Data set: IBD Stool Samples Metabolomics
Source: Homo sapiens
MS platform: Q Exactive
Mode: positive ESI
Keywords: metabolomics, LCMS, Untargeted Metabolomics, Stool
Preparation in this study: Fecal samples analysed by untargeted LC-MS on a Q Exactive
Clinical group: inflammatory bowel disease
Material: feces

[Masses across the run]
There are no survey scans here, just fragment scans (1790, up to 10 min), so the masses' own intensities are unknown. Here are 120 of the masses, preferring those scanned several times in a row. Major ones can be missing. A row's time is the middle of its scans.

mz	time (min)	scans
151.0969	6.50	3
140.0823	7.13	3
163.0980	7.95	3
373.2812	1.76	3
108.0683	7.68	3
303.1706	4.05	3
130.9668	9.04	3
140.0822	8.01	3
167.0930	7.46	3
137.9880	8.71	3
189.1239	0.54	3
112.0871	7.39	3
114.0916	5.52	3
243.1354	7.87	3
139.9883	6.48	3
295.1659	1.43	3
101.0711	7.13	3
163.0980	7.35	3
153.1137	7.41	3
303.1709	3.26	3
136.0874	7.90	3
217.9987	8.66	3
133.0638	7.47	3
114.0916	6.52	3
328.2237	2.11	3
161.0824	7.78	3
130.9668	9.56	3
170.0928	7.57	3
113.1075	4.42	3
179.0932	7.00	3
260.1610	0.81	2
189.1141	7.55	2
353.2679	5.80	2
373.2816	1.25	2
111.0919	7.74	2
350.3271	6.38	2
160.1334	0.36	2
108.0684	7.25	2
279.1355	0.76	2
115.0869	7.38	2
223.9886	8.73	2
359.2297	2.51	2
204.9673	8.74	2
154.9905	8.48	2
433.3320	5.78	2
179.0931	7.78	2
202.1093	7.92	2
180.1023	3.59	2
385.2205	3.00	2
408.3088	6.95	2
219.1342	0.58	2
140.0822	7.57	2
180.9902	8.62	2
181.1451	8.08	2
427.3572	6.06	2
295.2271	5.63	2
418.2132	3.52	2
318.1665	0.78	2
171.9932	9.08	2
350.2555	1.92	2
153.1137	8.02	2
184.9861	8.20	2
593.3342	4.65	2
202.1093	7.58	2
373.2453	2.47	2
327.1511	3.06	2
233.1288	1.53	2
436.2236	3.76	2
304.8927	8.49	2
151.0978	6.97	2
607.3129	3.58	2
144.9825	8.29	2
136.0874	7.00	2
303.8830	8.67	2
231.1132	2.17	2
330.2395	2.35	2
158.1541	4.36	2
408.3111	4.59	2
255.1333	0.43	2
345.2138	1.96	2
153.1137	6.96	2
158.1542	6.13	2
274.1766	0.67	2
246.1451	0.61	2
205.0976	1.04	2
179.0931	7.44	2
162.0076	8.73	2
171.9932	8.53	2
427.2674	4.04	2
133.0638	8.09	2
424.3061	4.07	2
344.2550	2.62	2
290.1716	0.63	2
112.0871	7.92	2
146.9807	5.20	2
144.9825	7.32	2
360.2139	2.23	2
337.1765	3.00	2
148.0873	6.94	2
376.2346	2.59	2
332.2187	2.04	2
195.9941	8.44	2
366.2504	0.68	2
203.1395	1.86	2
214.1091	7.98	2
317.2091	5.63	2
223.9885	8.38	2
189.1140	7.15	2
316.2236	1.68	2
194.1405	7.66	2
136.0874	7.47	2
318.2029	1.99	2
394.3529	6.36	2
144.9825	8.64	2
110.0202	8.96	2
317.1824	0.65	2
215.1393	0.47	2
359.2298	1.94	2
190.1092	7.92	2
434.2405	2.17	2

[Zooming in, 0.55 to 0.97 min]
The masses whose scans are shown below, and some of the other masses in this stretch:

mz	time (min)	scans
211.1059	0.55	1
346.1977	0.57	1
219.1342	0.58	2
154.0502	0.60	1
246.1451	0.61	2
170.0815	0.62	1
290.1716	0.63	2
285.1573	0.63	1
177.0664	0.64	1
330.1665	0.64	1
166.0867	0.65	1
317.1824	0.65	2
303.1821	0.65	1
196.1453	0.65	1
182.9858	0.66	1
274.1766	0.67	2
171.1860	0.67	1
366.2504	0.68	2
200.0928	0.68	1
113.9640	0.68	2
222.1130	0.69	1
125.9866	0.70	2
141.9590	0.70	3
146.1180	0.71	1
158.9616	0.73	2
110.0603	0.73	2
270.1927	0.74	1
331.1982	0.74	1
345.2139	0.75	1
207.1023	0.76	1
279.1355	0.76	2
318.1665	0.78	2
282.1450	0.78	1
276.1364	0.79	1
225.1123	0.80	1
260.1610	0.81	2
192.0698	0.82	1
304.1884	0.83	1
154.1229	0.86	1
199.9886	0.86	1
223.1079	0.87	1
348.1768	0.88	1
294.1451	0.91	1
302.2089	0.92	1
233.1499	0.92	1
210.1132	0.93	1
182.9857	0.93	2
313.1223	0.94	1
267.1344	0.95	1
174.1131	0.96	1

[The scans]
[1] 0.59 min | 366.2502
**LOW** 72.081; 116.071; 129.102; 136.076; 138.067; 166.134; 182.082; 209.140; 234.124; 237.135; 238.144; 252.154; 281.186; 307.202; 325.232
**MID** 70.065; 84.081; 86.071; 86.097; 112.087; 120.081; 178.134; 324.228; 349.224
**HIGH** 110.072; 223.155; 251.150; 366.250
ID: Ion formula probably C18H32N5O3+. Confidence 0.70.

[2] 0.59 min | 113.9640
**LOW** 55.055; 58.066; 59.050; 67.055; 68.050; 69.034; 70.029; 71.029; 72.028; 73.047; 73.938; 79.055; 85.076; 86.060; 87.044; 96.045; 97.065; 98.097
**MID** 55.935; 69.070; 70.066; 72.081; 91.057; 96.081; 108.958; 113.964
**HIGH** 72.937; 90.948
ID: Probably not a sample metabolite as such: iron adduct ion, FeC2H4NO+. Confidence 0.97.

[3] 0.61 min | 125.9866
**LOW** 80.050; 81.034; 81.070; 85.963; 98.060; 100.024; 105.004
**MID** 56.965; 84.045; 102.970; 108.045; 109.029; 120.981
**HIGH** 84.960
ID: Probably not a sample metabolite as such: calcium adduct ion, CaC3H4NO2+. Confidence 0.65.

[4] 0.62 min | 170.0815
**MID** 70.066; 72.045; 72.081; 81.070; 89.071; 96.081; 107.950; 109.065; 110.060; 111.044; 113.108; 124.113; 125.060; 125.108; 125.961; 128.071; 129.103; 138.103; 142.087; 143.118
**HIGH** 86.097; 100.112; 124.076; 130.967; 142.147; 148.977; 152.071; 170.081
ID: Losses from the precursor: H2O to 152.071, CO to 142.087, C2H2O to 128.071, CH2O2 to 124.076. Fragments: 152.071 C8H10NO2+, 124.076 C7H10NO+, 86.097 C5H12N+, 70.066 C4H8N+. Ion formula probably C8H12NO3+.

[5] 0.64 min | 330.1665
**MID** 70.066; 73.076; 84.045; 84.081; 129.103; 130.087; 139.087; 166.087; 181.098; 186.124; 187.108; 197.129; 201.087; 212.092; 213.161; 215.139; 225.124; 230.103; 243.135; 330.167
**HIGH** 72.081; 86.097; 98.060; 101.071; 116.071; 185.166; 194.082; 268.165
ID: Ion formula probably C14H24N3O6+. Confidence 0.56.

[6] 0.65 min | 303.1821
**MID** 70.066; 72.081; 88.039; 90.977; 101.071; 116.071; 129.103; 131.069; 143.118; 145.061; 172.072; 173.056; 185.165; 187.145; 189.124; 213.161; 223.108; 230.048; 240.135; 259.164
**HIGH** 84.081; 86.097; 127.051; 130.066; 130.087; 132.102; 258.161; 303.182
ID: Losses from the precursor: CH3NO to 258.161. Assigned product ions: 130.087 C6H12NO2+, 130.066 C9H8N+, 86.097 C5H12N+. Ion formula probably C16H23N4O2+. Confidence 0.78.

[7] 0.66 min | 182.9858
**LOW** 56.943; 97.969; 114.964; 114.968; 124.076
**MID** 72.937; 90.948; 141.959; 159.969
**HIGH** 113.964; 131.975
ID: Likely inorganic or metal-containing ion. Confidence 0.80.

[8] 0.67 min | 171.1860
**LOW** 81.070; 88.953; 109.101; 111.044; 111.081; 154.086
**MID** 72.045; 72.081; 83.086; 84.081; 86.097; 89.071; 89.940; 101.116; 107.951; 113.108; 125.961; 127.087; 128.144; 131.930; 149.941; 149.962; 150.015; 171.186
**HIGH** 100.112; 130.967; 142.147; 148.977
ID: Ion C10H23N2+, likely [M+H]+ of C10H22N2; structure open. Confidence 0.78.

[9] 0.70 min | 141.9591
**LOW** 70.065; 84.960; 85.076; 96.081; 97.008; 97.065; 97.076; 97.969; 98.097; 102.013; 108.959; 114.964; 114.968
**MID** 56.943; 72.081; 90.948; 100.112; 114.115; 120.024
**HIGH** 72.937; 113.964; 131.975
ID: Likely inorganic or metal-containing ion. Confidence 0.80.

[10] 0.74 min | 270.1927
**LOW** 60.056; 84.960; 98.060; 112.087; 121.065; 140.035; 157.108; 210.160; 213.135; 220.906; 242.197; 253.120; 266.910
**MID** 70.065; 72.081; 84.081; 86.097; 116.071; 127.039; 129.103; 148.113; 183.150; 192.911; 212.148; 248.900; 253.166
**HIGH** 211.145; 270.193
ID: Ion C12H24N5O2+, likely [M+H]+ of C12H23N5O2; structure open. Confidence 0.91. Class: Carboxylic acids and derivatives.
Chance of each structure for C12H23N5O2 [M+H]+:
  cyclo(L-Leu-Arg), CC(C)CC1NC(=O)C(CCCNC(=N)N)NC1=O: 0.39
  CCC(C)C1NC(=O)C(CCCNC(=N)N)NC1=O (in silico): 0.04
  not listed: 0.57

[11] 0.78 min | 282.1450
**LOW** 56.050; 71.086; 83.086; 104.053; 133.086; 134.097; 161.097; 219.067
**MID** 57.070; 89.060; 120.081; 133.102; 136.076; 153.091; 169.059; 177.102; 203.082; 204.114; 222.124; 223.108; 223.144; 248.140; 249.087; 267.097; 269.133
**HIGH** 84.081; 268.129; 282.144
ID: Losses from the precursor: C2H4O2 to 222.124. Fragment formulas: 268.129 C12H18N3O4+, 222.124 C11H16N3O2+, 84.081 C5H10N+. Ion formula probably C13H20N3O4+. Confidence 0.56.
Chance of each structure for C13H19N3O4 [M+H]+:
  COC(=O)c1ccc(NCCCCC(N)C(=O)O)cn1 (in silico): 0.17
  not listed: 0.83

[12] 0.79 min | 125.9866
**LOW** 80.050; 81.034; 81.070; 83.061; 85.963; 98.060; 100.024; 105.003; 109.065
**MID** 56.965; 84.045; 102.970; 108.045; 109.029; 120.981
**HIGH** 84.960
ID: Probably not a sample metabolite as such: calcium adduct ion, CaC3H4NO2+. Confidence 0.65.

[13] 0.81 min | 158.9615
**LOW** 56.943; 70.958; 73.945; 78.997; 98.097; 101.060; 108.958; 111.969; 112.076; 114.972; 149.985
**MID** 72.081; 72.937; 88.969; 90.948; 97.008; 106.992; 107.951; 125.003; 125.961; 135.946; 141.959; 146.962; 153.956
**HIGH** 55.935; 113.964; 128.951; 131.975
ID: Likely salt cluster ion. Confidence 0.80.

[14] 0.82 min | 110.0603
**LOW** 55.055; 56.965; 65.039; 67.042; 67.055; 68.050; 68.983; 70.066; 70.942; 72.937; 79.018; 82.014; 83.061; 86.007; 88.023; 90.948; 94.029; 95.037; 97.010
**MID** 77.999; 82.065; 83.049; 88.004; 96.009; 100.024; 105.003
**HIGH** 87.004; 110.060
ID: Losses from the precursor: CO to 82.065. Ion formula probably C6H8NO+. A better scan would help confirm this. Much of the strong signal is not assigned to this ion.

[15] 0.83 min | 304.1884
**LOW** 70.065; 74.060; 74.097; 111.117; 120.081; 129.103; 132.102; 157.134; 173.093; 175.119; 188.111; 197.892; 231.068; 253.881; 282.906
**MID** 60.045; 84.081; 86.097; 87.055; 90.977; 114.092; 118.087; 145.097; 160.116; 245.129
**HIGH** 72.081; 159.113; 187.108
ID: Assigned product ions: 187.108 C8H15N2O3+, 159.113 C7H15N2O2+, 72.081 C4H10N+. [M+H]+ of C13H25N3O5; a weak lead is Ser-Val-Val, CC(C)C(NC(=O)C(NC(=O)C(N)CO)C(C)C)C(=O)O or something close to it. Confidence 0.63.

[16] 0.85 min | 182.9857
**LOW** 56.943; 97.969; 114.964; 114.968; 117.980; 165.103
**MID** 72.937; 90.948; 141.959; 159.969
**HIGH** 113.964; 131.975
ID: Likely inorganic or metal-containing ion. Confidence 0.80.

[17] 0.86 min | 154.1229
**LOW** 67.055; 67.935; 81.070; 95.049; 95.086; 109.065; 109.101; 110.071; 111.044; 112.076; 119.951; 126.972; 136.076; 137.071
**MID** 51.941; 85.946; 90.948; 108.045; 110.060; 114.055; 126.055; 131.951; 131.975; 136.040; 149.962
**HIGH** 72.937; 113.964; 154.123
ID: Ion formula probably C9H16NO+. A better scan would help confirm this.

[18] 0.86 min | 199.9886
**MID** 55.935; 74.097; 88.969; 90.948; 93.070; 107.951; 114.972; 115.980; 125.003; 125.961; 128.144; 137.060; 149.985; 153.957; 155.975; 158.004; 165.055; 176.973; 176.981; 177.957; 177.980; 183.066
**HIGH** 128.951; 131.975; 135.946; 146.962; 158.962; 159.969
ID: Likely inorganic or metal-containing ion. Confidence 0.80.

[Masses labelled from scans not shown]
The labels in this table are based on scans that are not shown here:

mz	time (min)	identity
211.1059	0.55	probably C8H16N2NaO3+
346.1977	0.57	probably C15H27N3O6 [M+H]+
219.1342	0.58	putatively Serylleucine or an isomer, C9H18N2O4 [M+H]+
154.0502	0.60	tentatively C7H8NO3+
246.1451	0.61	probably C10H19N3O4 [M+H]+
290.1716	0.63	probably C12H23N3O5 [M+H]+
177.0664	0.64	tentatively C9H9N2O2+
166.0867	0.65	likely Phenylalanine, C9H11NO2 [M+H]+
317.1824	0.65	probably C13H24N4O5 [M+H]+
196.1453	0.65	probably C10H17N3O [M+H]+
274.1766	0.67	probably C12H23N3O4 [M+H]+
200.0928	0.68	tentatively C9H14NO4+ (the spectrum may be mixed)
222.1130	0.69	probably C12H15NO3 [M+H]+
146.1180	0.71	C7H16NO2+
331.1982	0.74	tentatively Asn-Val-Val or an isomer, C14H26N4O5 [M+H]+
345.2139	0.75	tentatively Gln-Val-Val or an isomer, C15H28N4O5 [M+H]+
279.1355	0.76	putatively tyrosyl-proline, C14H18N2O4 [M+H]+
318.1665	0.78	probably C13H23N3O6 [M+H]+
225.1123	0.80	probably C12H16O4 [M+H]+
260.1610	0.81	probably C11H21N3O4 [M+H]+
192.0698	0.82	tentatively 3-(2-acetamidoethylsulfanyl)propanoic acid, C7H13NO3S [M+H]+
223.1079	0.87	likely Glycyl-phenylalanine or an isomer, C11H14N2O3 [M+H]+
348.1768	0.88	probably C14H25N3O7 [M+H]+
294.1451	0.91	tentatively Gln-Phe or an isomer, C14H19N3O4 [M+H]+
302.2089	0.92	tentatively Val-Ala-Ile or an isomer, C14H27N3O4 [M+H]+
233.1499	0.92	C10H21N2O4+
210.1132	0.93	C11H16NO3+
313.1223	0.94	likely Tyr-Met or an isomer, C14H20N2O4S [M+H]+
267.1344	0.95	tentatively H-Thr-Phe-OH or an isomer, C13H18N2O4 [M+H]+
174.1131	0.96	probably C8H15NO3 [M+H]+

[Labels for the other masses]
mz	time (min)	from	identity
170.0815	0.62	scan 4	tentatively C8H12NO3+
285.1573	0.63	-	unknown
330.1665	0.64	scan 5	tentatively C14H24N3O6+
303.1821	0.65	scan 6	tentatively C16H23N4O2+
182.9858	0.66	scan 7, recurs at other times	probably an inorganic or metal-containing ion (perhaps background, or a peak's tail)
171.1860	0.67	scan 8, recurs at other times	probably C10H22N2 [M+H]+ (perhaps background, or a peak's tail)
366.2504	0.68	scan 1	tentatively C18H32N5O3+
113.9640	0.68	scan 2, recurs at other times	probably an iron adduct ion (perhaps background, or a peak's tail)
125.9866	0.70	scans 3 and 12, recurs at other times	probably a calcium adduct ion (perhaps background, or a peak's tail)
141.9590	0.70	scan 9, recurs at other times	probably an inorganic or metal-containing ion (perhaps background, or a peak's tail)
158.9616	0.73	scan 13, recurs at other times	probably a salt cluster ion (perhaps background, or a peak's tail)
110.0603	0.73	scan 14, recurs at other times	tentatively C6H8NO+ (the spectrum may be mixed) (perhaps background, or a peak's tail)
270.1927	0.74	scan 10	probably C12H23N5O2 [M+H]+
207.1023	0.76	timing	probably [M+H-H2O]+ of the molecule that gives 225.1123 (C12H16O4)
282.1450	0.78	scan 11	tentatively C13H20N3O4+
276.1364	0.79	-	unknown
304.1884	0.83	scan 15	tentatively Ser-Val-Val or an isomer, C13H25N3O5 [M+H]+
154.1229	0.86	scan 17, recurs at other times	tentatively C9H16NO+ (perhaps background, or a peak's tail)
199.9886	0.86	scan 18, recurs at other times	probably an inorganic or metal-containing ion (perhaps background, or a peak's tail)
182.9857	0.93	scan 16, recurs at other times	probably an inorganic or metal-containing ion (perhaps background, or a peak's tail)

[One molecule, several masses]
- At 0.80 min, 2 masses probably come from one molecule, C12H16O4: 225.1123 [M+H]+ and 207.1023 [M+H-H2O]+.